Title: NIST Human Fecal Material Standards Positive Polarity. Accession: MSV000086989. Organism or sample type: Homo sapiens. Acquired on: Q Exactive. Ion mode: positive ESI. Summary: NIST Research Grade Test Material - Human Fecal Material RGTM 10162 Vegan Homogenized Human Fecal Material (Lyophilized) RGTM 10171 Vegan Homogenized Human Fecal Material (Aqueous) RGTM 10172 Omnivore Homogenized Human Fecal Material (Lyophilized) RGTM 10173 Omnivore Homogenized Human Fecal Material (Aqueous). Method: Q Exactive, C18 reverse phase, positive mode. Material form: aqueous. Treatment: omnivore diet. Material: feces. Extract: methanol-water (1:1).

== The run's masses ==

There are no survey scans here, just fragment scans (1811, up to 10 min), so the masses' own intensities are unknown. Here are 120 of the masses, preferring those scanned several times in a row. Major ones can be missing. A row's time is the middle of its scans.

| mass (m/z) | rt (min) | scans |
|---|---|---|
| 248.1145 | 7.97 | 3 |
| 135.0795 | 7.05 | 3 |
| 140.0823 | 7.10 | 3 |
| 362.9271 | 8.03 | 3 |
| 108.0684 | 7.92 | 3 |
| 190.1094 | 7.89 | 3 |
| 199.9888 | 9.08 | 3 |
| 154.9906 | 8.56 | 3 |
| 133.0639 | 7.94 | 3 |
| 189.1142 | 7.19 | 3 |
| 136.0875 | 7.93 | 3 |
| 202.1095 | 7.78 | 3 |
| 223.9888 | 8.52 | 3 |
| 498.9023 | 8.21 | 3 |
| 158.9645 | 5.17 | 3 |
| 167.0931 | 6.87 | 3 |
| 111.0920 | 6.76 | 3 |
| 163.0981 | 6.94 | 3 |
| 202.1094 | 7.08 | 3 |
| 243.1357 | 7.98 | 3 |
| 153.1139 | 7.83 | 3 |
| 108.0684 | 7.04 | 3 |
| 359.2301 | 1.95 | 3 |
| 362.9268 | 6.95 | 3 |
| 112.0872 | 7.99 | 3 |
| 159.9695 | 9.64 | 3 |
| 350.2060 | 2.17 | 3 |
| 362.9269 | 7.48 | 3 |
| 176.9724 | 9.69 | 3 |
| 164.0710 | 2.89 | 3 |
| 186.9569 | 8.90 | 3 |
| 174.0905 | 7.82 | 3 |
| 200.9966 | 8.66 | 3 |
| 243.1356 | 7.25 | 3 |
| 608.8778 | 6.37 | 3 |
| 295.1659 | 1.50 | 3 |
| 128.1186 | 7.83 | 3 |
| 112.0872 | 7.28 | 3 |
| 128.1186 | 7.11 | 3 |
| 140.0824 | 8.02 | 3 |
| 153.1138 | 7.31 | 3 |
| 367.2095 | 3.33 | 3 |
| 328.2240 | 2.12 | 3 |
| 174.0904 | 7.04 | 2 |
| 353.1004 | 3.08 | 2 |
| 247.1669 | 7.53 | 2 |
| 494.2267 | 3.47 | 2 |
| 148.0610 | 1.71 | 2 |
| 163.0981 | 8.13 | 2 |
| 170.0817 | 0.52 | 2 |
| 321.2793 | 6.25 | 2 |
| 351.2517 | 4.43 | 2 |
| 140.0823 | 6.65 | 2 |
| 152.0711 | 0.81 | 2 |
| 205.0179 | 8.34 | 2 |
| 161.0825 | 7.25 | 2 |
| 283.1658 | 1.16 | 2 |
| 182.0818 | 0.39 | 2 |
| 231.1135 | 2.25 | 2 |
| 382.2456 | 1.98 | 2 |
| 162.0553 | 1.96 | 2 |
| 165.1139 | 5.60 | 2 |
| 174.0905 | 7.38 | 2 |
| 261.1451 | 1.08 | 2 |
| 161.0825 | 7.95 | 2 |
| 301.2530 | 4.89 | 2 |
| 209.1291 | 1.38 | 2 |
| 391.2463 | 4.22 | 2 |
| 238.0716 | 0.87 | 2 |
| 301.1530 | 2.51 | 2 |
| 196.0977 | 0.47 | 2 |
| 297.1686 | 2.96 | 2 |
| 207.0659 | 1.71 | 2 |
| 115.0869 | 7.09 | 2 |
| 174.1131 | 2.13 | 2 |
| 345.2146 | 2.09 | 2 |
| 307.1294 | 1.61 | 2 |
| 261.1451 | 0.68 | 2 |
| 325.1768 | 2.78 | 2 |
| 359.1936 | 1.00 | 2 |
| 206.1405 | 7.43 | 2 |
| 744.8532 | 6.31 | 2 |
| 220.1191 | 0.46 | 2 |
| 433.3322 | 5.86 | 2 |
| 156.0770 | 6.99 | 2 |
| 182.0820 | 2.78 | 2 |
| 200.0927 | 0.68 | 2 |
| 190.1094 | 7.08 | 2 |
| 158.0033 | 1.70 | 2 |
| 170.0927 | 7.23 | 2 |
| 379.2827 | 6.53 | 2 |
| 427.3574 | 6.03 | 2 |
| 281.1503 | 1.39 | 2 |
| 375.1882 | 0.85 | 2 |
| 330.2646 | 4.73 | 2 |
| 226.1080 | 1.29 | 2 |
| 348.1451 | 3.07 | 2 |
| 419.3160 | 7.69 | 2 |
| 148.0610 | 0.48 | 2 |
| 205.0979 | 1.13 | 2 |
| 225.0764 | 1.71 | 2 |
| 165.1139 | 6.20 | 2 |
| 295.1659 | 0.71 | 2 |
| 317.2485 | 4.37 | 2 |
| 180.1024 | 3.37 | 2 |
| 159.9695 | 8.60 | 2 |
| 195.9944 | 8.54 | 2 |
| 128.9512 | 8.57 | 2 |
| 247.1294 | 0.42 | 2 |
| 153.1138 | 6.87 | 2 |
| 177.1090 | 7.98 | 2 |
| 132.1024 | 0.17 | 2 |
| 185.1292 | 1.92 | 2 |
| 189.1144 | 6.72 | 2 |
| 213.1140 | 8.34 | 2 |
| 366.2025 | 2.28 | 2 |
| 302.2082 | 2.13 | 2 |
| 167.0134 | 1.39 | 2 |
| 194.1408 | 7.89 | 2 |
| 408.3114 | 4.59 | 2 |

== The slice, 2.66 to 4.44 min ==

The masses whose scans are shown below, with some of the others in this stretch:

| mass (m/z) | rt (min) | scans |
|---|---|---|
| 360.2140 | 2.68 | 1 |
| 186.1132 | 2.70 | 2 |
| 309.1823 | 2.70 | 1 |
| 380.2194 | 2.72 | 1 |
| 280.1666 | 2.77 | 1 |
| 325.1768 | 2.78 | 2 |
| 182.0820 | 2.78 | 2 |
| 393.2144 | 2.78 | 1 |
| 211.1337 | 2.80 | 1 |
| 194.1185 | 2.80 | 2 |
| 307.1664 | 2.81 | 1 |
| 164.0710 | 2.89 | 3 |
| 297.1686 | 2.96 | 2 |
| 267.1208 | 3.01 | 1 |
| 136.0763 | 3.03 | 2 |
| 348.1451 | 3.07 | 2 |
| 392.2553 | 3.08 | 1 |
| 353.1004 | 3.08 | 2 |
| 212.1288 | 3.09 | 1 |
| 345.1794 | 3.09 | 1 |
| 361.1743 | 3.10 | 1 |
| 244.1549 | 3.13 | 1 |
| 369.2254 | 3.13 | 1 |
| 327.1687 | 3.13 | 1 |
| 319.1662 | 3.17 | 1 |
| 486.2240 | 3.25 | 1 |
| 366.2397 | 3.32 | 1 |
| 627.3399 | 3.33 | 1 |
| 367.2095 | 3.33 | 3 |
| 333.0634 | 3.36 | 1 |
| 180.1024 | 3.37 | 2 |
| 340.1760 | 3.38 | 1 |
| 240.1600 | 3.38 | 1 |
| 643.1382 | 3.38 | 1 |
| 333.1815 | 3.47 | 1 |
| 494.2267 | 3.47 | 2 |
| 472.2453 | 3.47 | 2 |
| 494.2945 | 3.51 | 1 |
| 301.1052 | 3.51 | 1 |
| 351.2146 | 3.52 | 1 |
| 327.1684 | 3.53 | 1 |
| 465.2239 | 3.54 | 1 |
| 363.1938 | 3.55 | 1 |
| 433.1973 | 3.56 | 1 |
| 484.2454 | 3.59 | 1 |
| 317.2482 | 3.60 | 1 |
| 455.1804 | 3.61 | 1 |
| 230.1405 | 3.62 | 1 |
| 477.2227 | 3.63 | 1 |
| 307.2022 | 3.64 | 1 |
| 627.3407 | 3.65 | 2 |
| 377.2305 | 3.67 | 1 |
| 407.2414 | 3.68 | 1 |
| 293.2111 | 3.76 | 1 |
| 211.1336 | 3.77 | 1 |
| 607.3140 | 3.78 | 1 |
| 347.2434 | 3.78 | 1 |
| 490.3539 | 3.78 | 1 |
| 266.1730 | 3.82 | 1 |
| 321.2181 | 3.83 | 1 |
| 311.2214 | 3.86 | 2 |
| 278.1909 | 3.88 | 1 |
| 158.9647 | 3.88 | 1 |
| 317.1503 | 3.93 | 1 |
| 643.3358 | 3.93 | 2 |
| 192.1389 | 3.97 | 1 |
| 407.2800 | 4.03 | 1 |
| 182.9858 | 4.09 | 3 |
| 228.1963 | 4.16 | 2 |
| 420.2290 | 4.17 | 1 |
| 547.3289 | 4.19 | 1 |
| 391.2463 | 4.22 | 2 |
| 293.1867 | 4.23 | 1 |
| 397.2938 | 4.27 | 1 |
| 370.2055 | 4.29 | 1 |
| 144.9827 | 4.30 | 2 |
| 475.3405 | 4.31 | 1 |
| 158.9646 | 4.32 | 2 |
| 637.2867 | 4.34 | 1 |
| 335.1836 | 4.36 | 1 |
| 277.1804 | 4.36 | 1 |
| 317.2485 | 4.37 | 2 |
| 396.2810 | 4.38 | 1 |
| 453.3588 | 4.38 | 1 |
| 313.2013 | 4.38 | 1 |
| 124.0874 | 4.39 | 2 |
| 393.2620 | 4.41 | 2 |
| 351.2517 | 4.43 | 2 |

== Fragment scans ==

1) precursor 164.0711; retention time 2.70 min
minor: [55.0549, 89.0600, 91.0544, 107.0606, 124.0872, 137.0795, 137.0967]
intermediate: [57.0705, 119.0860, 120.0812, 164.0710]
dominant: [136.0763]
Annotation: The ion is C9H10NO2+.
Peak assignments: 55.0549 C4H7+; 91.0544 C7H7+ (C2H3NO2 lost); 120.0812 C8H10N+ (CO2 lost); 136.0763 C8H10NO+ (CO lost); 164.0710 C9H10NO2+ (precursor)

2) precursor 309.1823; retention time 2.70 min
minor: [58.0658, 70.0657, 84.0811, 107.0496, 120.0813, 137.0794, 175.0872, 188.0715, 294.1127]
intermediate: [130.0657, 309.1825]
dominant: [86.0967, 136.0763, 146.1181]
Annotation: C16H25N2O4+; most likely C16H24N2O4 as [M+H]+. No structure assigned. Class: Carboxylic acids and derivatives.
Ranked candidates for C16H24N2O4 [M+H]+: COC(=O)C(CC(C)C)NC(=O)C(N)Cc1ccc(O)cc1 (in silico) (0.07); CCC(C)C(NC(=O)C(N)Cc1ccc(O)cc1)C(=O)OC (in silico) (0.04); not listed (0.89)
Peak assignments: 58.0658 C3H8N+; 70.0657 C4H8N+; 84.0811 C5H10N+; 86.0967 C5H12N+; 107.0496 C7H7O+; 120.0813 C8H10N+; 130.0657 C9H8N+; 136.0763 C8H10NO+; 146.1181 C7H16NO2+; 175.0872 C10H11N2O+; 309.1825 C16H25N2O4+ (precursor)

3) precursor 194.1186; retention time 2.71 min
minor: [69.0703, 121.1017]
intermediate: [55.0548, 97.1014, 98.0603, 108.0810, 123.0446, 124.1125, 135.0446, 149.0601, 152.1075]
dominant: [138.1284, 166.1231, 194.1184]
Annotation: The ion is C11H16NO2+.
Peak assignments: 55.0548 C4H7+; 69.0703 C5H9+; 97.1014 C7H13+ (C4H3NO2 lost); 98.0603 C5H8NO+ (C6H8O lost); 108.0810 C7H10N+ (C4H6O2 lost); 121.1017 C9H13+ (C2H3NO2 lost); 123.0446 C7H7O2+ (C4H9N lost); 124.1125 C8H14N+ (C3H2O2 lost); 135.0446 C8H7O2+ (C3H9N lost); 138.1284 C9H16N+ (C2O2 lost); 149.0601 C9H9O2+ (C2H7N lost); 152.1075 C9H14NO+ (C2H2O lost); 166.1231 C10H16NO+ (CO lost); 194.1184 C11H16NO2+ (precursor)

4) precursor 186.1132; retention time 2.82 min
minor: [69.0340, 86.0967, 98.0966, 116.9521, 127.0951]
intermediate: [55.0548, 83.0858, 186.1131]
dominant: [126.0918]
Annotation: C9H16NO3+; most likely C9H15NO3 as [M+H]+. No structure assigned.
Peak assignments: 55.0548 C4H7+; 69.0340 C4H5O+; 83.0858 C6H11+; 86.0967 C5H12N+; 98.0966 C6H12N+ (C3H4O3 lost); 126.0918 C7H12NO+ (C2H4O2 lost); 186.1131 C9H16NO3+ (precursor)

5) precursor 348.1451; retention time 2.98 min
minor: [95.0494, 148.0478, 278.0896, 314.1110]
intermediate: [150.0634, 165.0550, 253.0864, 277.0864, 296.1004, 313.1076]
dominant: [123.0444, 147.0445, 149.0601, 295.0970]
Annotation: C18H22NO6+; most likely C18H18O6 as [M+NH4]+. No structure assigned.
Ranked candidates for C18H18O6 [M+NH4]+: O=C(O)CC(c1cccc(O)c1)C(CC(=O)O)c1cccc(O)c1 (in silico) (0.12); O=C(O)CCc1ccc(Oc2cc(CCC(=O)O)ccc2O)cc1 (0.04); not listed (0.84)
Peak assignments: 95.0494 C6H7O+; 123.0444 C7H7O2+; 147.0445 C9H7O2+; 149.0601 C9H9O2+; 165.0550 C9H9O3+; 253.0864 C16H13O3+; 277.0864 C18H13O3+; 295.0970 C18H15O4+ (2 H2O + NH3 lost); 313.1076 C18H17O5+ (H2O + NH3 lost)

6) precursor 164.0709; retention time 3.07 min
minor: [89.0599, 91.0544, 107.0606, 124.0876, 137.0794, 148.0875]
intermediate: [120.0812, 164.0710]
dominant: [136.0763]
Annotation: The ion is C9H10NO2+.
Peak assignments: 120.0812 C8H10N+ (CO2 lost); 136.0763 C8H10NO+ (CO lost); 164.0710 C9H10NO2+ (precursor)

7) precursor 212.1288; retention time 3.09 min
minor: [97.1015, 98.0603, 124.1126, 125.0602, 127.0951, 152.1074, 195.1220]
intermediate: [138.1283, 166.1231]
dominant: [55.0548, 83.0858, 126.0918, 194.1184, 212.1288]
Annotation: The ion is C11H18NO3+.
Peak assignments: 55.0548 C4H7+; 83.0858 C6H11+; 97.1015 C7H13+; 98.0603 C5H8NO+; 124.1126 C8H14N+ (C3H4O3 lost); 125.0602 C7H9O2+ (C4H9NO lost); 126.0918 C7H12NO+ (C4H6O2 lost); 138.1283 C9H16N+ (C2H2O3 lost); 152.1074 C9H14NO+ (C2H4O2 lost); 166.1231 C10H16NO+ (CH2O2 lost); 194.1184 C11H16NO2+ (H2O lost); 212.1288 C11H18NO3+ (precursor)

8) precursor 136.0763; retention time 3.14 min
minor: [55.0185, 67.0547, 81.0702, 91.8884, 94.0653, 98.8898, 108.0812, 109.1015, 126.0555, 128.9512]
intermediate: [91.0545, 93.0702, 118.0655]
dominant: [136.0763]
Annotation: The ion is C8H10NO+.
Peak assignments: 55.0185 C3H3O+ (C5H7N lost); 67.0547 C5H7+ (C3H3NO lost); 81.0702 C6H9+ (C2HNO lost); 91.0545 C7H7+ (CH3NO lost); 93.0702 C7H9+ (HNCO lost); 94.0653 C6H8N+ (C2H2O lost); 108.0812 C7H10N+ (CO lost); 118.0655 C8H8N+ (H2O lost); 136.0763 C8H10NO+ (precursor)

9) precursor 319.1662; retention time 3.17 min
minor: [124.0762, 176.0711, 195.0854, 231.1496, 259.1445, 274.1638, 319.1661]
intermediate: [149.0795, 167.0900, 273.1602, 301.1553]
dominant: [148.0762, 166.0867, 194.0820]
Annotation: The ion is C17H23N2O4+.
Peak assignments: 124.0762 C7H10NO+; 148.0762 C9H10NO+; 166.0867 C9H12NO2+; 176.0711 C10H10NO2+; 194.0820 C10H12NO3+; 231.1496 C14H19N2O+ (C3H4O3 lost); 273.1602 C16H21N2O2+ (CH2O2 lost); 301.1553 C17H21N2O3+ (H2O lost); 319.1661 C17H23N2O4+ (precursor)

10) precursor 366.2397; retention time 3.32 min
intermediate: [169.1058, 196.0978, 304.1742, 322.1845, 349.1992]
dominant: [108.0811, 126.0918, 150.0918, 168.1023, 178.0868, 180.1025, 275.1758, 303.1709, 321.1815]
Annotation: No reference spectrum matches. Tentative formulas, best first: C19H32N3O4+, score 0.53. The first would be C19H31N3O4 as [M+H]+. Under C19H32N3O4+: fragment formulas: 321.1815 C17H25N2O4+, 303.1709 C17H23N2O3+, 275.1758 C16H23N2O2+, 196.0978 C10H14NO3+, 180.1025 C10H14NO2+, 178.0868 C10H12NO2+, 168.1023 C9H14NO2+, 150.0918 C9H12NO+, 126.0918 C7H12NO+, 108.0811 C7H10N+. Precursor loses C2H7N to 321.1815, C3H9NO2 to 275.1758.

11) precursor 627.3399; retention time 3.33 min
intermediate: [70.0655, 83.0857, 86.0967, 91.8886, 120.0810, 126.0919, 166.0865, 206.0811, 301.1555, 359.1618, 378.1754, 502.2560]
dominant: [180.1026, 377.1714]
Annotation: C33H47N4O8+; most likely C33H46N4O8 as [M+H]+. No structure assigned. Class: Tetrapyrroles and derivatives.
Peak assignments: 70.0655 C4H8N+; 83.0857 C6H11+; 86.0967 C5H12N+; 120.0810 C8H10N+; 126.0919 C7H12NO+; 166.0865 C9H12NO2+; 180.1026 C10H14NO2+; 206.0811 C11H12NO3+; 301.1555 C17H21N2O3+; 359.1618 C19H23N2O5+; 377.1714 C19H25N2O6+; 502.2560 C26H36N3O7+

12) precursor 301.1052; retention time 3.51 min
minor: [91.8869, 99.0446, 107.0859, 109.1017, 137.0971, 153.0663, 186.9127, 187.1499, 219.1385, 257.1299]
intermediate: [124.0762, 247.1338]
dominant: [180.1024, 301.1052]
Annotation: The ion is C15H18NaO5+. This ion alone may not settle the call. Much of the strong signal is not assigned to this ion.

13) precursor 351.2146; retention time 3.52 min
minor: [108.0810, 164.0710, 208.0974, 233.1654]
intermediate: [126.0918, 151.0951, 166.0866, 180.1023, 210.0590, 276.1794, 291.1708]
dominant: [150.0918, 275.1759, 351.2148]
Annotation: Ion formula probably C18H32NaO5+. The call may need more than this one scan. Much of the strong signal is not assigned to this ion.

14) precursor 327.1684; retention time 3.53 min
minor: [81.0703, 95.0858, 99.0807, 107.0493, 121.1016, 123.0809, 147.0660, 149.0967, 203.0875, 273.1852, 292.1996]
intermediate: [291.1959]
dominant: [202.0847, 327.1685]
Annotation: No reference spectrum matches. Formula: undetermined. Small ions: 149.0967 C10H13O+, 147.0660 C6H11O4+, 123.0809 C8H11O+, 121.1016 C9H13+, 107.0493 C7H7O+, 99.0807 C6H11O+, 95.0858 C7H11+, 81.0703 C6H9+.

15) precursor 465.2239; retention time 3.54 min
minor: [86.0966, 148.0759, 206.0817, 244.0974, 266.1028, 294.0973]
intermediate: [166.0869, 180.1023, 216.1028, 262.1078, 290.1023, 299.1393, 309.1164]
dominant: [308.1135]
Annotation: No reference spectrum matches. Tentative formulas, best first: C23H33N2O8+, score 0.52. Under C23H33N2O8+: fragments: 308.1135 C15H18NO6+, 299.1393 C17H19N2O3+, 294.0973 C14H16NO6+, 290.1023 C15H16NO5+, 266.1028 C13H16NO5+, 262.1078 C14H16NO4+, 244.0974 C14H14NO3+, 216.1028 C13H14NO2+, 206.0817 C11H12NO3+, 180.1023 C10H14NO2+, 166.0869 C9H12NO2+, 148.0759 C9H10NO+, 86.0966 C5H12N+.

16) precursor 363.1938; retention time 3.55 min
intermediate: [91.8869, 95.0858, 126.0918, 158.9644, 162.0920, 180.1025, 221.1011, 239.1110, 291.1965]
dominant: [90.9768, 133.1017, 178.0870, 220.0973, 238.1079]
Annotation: Ion formula probably C19H27N2O5+. This scan alone may not settle the call.
Peak assignments: 95.0858 C7H11+; 126.0918 C7H12NO+; 133.1017 C10H13+; 162.0920 C10H12NO+; 178.0870 C10H12NO2+; 180.1025 C10H14NO2+; 220.0973 C12H14NO3+; 238.1079 C12H16NO4+; 291.1965 C18H27O3+ (CN2O2 lost)

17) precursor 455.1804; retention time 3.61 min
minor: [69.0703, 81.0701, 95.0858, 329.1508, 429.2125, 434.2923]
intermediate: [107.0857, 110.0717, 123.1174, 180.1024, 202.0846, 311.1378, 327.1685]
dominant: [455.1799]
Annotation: C22H28N2NaO7+; most likely C22H28N2O7 as [M+Na]+. No structure assigned. This scan alone may not settle the call.
Peak assignments: 69.0703 C5H9+; 81.0701 C6H9+; 95.0858 C7H11+; 107.0857 C8H11+; 123.1174 C9H15+; 180.1024 C10H14NO2+; 202.0846 C10H13NNaO2+; 311.1378 C16H20N2NaO3+; 327.1685 C17H24N2NaO3+; 329.1508 C18H21N2O4+; 455.1799 C22H28N2NaO7+ (precursor)

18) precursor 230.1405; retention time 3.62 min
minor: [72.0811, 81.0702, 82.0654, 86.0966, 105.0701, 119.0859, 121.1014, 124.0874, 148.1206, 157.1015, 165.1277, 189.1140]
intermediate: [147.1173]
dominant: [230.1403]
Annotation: C12H16N5+; most likely C12H15N5 as [M+H]+. No structure assigned. This scan alone may not settle the call.
Ranked candidates for C12H15N5 [M+H]+: Cc1cc(C)nc(Nc2nc(C)cc(C)n2)n1 (0.39); Cc1cc(Nc2cc(C)nc(C)n2)nc(C)n1 (0.05); Cc1cc(Nc2nc(C)cc(C)n2)nc(C)n1 (in silico) (0.04); not listed (0.52)
Peak assignments: 72.0811 C4H10N+; 81.0702 C6H9+; 82.0654 C5H8N+; 86.0966 C5H12N+; 105.0701 C8H9+; 119.0859 C9H11+; 121.1014 C9H13+; 124.0874 C6H10N3+; 189.1140 C10H13N4+ (C2H3N lost); 230.1403 C12H16N5+ (precursor)

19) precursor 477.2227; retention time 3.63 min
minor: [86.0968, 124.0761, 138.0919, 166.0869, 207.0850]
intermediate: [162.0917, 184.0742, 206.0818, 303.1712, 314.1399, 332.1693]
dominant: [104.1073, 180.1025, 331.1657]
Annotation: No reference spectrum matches. Formula: undetermined. Precursor loses C6H10O4 to 331.1657. Small ions: 166.0869 C9H12NO2+, 138.0919 C8H12NO+, 124.0761 C7H10NO+, 104.1073 C5H14NO+, 86.0968 C5H12N+. Commonly read as 104.1073 (choline), though other structures fit.

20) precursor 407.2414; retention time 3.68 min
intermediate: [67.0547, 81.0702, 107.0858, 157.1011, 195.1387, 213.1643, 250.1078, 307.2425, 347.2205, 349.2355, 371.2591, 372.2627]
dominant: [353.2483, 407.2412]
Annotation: Ion formula probably C21H36NaO6+. This scan alone may not settle the call.
Peak assignments: 67.0547 C5H7+; 81.0702 C6H9+; 107.0858 C8H11+; 157.1011 C12H13+; 195.1387 C12H19O2+; 213.1643 C16H21+; 347.2205 C19H32NaO4+ (C2H4O2 lost); 349.2355 C19H34NaO4+ (C2H2O2 lost); 407.2412 C21H36NaO6+ (precursor)

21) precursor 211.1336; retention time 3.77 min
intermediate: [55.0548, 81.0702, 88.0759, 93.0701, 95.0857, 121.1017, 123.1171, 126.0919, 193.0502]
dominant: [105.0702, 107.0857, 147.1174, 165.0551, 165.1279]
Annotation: C12H19O3+; most likely C12H18O3 as [M+H]+. No structure assigned.
Peak assignments: 55.0548 C4H7+; 81.0702 C6H9+; 93.0701 C7H9+; 95.0857 C7H11+; 105.0702 C8H9+; 107.0857 C8H11+; 121.1017 C9H13+ (C3H6O3 lost); 123.1171 C9H15+ (C3H4O3 lost); 147.1174 C11H15+ (CH2O2 + H2O lost); 165.1279 C11H17O+ (CH2O2 lost)

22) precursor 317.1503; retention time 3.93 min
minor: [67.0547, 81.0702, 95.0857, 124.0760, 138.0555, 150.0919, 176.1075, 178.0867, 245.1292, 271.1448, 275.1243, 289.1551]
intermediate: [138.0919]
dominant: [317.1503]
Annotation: Ion formula probably C17H21N2O4+.
Ranked candidates for C17H20N2O4 [M+H]+: 1-(4-methyl-3,5-dinitrophenyl)adamantane, Cc1c([N+](=O)[O-])cc(C23CC4CC(CC(C4)C2)C3)cc1[N+](=O)[O-] (0.14); not listed (0.86)
Peak assignments: 67.0547 C5H7+; 81.0702 C6H9+; 95.0857 C7H11+; 124.0760 C7H10NO+; 138.0555 C7H8NO2+; 138.0919 C8H12NO+; 150.0919 C9H12NO+; 176.1075 C11H14NO+; 178.0867 C10H12NO2+; 245.1292 C14H17N2O2+ (C3H4O2 lost); 271.1448 C16H19N2O2+ (CH2O2 lost); 289.1551 C16H21N2O3+ (CO lost); 317.1503 C17H21N2O4+ (precursor)

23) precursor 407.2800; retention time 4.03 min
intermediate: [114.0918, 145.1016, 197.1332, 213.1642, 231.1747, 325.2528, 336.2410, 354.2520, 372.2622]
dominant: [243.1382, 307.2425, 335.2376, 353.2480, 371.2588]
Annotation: Likely 3-alpha-7-beta-12-keto, CC(CCC(=O)O)C1CCC2C3C(O)CC4CC(O)CCC4(C)C3CC(=O)C12C (C24H38O5, [M+H]+). Class: Steroids and steroid derivatives.
Ranked candidates for C24H38O5 [M+H]+: 3-alpha-7-beta-12-keto, CC(CCC(=O)O)C1CCC2C3C(O)CC4CC(O)CCC4(C)C3CC(=O)C12C (0.72); not listed (0.28)
Peak assignments: 145.1016 C11H13+; 197.1332 C15H17+; 213.1642 C16H21+; 231.1747 C16H23O+; 307.2425 C23H31+; 325.2528 C23H33O+; 335.2376 C24H31O+; 353.2480 C24H33O2+ (3 H2O lost); 371.2588 C24H35O3+ (2 H2O lost)

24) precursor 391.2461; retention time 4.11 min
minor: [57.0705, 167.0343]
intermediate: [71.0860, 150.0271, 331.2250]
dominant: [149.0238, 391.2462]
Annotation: C21H36NaO5+; most likely C21H36O5 as [M+Na]+. No structure assigned.
Ranked candidates for C21H36O5 [M+Na]+: 1,2r-diacetoxy-4r-hydroxy-n-heptadeca-16-yne, C#CCCCCCCCCCCCC(O)CC(COC(C)=O)OC(C)=O (0.10); [(2R,4R)-2-acetyloxy-1-hydroxyheptadec-16-yn-4-yl] acetate, C#CCCCCCCCCCCCC(CC(CO)OC(C)=O)OC(C)=O (0.10); 1,4r-diacetoxy-2r-hydroxy-n-heptadec-16-yne, C#CCCCCCCCCCCCC(CC(O)COC(C)=O)OC(C)=O (0.04); not listed (0.76)
Peak assignments: 57.0705 C4H9+; 71.0860 C5H11+; 149.0238 C8H5O3+; 167.0343 C8H7O4+; 331.2250 C19H32NaO3+ (C2H4O2 lost); 391.2462 C21H36NaO5+ (precursor)

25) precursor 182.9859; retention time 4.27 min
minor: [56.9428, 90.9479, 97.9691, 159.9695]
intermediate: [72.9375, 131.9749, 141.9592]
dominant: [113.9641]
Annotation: Reads as inorganic or metal-containing ion.

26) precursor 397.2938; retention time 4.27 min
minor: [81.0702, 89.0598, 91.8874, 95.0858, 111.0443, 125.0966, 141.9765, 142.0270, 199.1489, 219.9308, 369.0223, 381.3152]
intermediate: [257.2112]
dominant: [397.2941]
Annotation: Ion formula probably C21H42NaO5+. This ion alone may not settle the call.

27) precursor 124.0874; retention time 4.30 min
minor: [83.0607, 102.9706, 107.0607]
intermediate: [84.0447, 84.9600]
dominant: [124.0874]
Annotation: Ion formula probably C6H10N3+. The call may need more than this one scan.

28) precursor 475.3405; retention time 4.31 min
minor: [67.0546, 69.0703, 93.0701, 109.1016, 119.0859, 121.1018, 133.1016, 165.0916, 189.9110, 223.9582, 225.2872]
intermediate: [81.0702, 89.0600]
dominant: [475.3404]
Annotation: C27H48NaO5+; most likely C27H48O5 as [M+Na]+. No structure assigned. This scan alone may not settle the call.
Peak assignments: 67.0546 C5H7+; 69.0703 C5H9+; 81.0702 C6H9+; 93.0701 C7H9+; 109.1016 C8H13+; 119.0859 C9H11+; 121.1018 C9H13+; 133.1016 C10H13+; 165.0916 C10H13O2+; 475.3404 C27H48NaO5+ (precursor)

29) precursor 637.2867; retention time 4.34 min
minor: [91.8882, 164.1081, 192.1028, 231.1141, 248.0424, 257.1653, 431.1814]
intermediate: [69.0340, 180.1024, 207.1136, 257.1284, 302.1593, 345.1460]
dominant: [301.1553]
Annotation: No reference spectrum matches. Formula: undetermined. Small ions: 164.1081 C10H14NO+, 69.0340 C4H5O+.

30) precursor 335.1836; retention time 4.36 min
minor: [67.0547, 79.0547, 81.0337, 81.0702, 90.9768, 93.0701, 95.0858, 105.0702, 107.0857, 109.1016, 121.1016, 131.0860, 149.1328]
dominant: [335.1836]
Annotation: C17H28NaO5+; most likely C17H28O5 as [M+Na]+. No structure assigned. This scan alone may not settle the call.
Peak assignments: 67.0547 C5H7+; 79.0547 C6H7+; 81.0337 C5H5O+; 81.0702 C6H9+; 93.0701 C7H9+; 95.0858 C7H11+; 105.0702 C8H9+; 107.0857 C8H11+; 109.1016 C8H13+; 121.1016 C9H13+; 131.0860 C10H11+; 149.1328 C11H17+; 335.1836 C17H28NaO5+ (precursor)

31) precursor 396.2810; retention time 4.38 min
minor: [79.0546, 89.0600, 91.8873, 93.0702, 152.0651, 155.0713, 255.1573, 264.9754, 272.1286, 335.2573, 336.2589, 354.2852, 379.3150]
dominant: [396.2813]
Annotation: Ion formula probably C21H40NaO5+. What was isolated is the M+1 isotope of that ion.

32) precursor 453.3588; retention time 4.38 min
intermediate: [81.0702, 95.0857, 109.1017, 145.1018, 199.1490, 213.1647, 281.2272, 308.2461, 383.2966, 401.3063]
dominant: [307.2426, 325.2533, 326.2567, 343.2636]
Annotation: Elutes with scan 28, and the two masses fit one molecule, C27H48O5, as [M+Na]+ there and [M+H]+ here. That would make the ion C27H49O5+.

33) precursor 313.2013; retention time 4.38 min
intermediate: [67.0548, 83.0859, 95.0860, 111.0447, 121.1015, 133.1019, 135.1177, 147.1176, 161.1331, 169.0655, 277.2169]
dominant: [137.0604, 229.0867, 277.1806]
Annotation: Appears at about the same time as scan 30, and together they fit one molecule, C17H28O5, as [M+Na]+ there and [M+H]+ here. The ion is then C17H29O5+.
Peak assignments: 67.0548 C5H7+; 83.0859 C6H11+; 95.0860 C7H11+; 111.0447 C6H7O2+; 121.1015 C9H13+; 133.1019 C10H13+; 135.1177 C10H15+; 137.0604 C8H9O2+; 147.1176 C11H15+; 161.1331 C12H17+; 169.0655 C12H9O+; 277.1806 C17H25O3+ (2 H2O lost)

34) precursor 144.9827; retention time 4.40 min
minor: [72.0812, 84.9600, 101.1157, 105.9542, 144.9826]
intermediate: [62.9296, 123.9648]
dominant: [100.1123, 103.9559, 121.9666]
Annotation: Reads as inorganic or metal-containing ion.

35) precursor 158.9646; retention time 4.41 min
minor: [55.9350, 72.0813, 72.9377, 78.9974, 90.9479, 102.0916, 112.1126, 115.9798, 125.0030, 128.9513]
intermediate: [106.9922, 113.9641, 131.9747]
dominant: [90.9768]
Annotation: Reads as salt cluster ion.

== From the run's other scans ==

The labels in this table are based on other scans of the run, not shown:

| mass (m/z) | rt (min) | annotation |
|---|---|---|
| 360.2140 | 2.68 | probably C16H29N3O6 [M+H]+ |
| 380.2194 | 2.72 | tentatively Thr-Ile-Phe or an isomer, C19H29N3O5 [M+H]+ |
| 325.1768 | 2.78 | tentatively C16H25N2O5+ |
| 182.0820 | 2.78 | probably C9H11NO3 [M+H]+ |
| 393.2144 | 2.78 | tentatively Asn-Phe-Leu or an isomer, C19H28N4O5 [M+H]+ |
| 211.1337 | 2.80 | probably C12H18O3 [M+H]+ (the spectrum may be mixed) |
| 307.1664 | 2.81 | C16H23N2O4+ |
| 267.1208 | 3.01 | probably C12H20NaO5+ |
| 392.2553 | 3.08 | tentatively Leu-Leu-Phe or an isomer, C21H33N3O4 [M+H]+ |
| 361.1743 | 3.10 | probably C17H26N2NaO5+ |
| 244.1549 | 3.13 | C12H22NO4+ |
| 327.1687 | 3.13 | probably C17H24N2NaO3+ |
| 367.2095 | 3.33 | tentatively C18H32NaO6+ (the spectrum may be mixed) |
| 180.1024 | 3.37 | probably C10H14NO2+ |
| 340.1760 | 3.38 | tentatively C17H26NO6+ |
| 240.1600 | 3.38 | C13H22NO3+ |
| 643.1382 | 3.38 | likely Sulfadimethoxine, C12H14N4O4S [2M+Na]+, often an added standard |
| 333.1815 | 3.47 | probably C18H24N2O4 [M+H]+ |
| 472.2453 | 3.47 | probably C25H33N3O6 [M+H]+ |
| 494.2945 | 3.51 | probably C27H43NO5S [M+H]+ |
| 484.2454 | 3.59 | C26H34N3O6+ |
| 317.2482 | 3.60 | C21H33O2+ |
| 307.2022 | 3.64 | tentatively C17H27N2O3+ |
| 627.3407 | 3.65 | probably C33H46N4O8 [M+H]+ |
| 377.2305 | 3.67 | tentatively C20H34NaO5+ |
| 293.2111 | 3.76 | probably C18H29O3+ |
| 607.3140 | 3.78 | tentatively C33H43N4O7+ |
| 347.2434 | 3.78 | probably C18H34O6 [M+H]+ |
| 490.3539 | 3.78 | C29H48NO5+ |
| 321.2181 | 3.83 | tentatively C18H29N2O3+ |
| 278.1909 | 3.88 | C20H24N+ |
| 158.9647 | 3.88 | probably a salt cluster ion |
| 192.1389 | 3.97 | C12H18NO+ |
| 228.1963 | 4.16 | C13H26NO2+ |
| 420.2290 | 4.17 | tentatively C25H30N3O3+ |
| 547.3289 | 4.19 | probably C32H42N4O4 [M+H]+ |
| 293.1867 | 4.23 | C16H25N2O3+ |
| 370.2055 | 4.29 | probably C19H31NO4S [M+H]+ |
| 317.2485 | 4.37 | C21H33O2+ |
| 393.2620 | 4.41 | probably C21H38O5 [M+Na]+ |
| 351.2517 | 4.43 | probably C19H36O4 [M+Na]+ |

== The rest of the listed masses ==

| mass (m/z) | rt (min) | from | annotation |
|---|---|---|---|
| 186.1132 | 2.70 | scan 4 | probably C9H15NO3 [M+H]+ |
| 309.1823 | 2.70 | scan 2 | probably C16H24N2O4 [M+H]+ |
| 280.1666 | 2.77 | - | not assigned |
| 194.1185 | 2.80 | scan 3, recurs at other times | C11H16NO2+ (perhaps background, or a peak's tail) |
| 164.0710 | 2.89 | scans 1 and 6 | C9H10NO2+ |
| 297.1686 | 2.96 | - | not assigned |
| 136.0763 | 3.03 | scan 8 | C8H10NO+ |
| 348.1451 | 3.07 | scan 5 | probably C18H18O6 [M+NH4]+ |
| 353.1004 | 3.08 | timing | probably [M+Na]+ of the molecule that gives 348.1451 (C18H18O6) |
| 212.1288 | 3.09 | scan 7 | C11H18NO3+ |
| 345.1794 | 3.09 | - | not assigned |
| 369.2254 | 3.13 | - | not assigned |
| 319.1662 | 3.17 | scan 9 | C17H23N2O4+ |
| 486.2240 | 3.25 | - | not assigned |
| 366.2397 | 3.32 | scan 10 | not assigned |
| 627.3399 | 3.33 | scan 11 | probably C33H46N4O8 [M+H]+ |
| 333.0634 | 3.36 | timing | probably [M+Na]+ of the molecule that gives 643.1382 (likely Sulfadimethoxine), often an added standard |
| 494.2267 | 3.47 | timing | probably [M+Na]+ of the molecule that gives 472.2453 (C25H33N3O6) |
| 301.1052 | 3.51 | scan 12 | probably C15H18NaO5+ (the spectrum may be mixed) |
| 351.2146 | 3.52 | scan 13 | tentatively C18H32NaO5+ (the spectrum may be mixed) |
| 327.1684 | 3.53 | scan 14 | not assigned |
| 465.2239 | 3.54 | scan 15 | not assigned |
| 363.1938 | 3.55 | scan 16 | tentatively C19H27N2O5+ |
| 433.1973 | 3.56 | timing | probably [M+H]+ of the molecule that gives 455.1804 (C22H28N2O7) |
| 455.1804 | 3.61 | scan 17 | probably C22H28N2O7 [M+Na]+ |
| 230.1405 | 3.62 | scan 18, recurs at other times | probably C12H15N5 [M+H]+ (perhaps background, or a peak's tail) |
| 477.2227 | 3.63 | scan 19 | not assigned |
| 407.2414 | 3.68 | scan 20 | tentatively C21H36NaO6+ |
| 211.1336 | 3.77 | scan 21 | probably C12H18O3 [M+H]+ |
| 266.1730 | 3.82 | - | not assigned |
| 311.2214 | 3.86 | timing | probably [M+H-2H2O]+ of the molecule that gives 347.2434 (C18H34O6) |
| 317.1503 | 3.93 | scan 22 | tentatively C17H21N2O4+ |
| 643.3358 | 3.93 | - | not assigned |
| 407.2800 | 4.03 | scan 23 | likely 3-alpha-7-beta-12-keto, C24H38O5 [M+H]+ |
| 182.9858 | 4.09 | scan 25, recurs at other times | probably an inorganic or metal-containing ion (perhaps background, or a peak's tail) |
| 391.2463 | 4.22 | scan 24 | probably C21H36O5 [M+Na]+ |
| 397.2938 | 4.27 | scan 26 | tentatively C21H42NaO5+ |
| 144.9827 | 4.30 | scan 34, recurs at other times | probably an inorganic or metal-containing ion (perhaps background, or a peak's tail) |
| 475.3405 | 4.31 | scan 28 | probably C27H48O5 [M+Na]+ |
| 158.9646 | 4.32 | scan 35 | probably a salt cluster ion |
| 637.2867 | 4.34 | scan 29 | not assigned |
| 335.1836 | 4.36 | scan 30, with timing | probably [M+Na]+ of the molecule that gives 313.2013 (C17H28O5) |
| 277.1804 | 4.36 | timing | probably [M+H-2H2O]+ of the molecule that gives 313.2013 (C17H28O5) |
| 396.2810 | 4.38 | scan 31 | perhaps an isotope peak of C21H40NaO5+ |
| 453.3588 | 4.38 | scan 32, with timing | probably [M+H]+ of the molecule that gives 475.3405 (C27H48O5) |
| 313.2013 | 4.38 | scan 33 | probably C17H28O5 [M+H]+ |
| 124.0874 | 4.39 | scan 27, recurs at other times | tentatively C6H10N3+ (perhaps background, or a peak's tail) |

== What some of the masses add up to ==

- At 3.07 min, 2 masses probably come from one molecule, C18H18O6: 348.1451 [M+NH4]+ and 353.1004 [M+Na]+.
- At 3.38 min, 2 masses probably come from one molecule, likely Sulfadimethoxine (C12H14N4O4S), often an added standard: 643.1382 [2M+Na]+ and 333.0634 [M+Na]+.
- At 3.47 min, 2 masses probably come from one molecule, C25H33N3O6: 472.2453 [M+H]+ and 494.2267 [M+Na]+.
- At 3.61 min, 2 masses probably come from one molecule, C22H28N2O7: 455.1804 [M+Na]+ and 433.1973 [M+H]+.
- At 3.78 min, 2 masses probably come from one molecule, C18H34O6: 347.2434 [M+H]+ and 311.2214 [M+H-2H2O]+.
- At 4.31 min, 2 masses probably come from one molecule, C27H48O5: 475.3405 [M+Na]+ and 453.3588 [M+H]+.
- At 4.38 min, 3 masses probably come from one molecule, C17H28O5: 313.2013 [M+H]+, 335.1836 [M+Na]+ and 277.1804 [M+H-2H2O]+.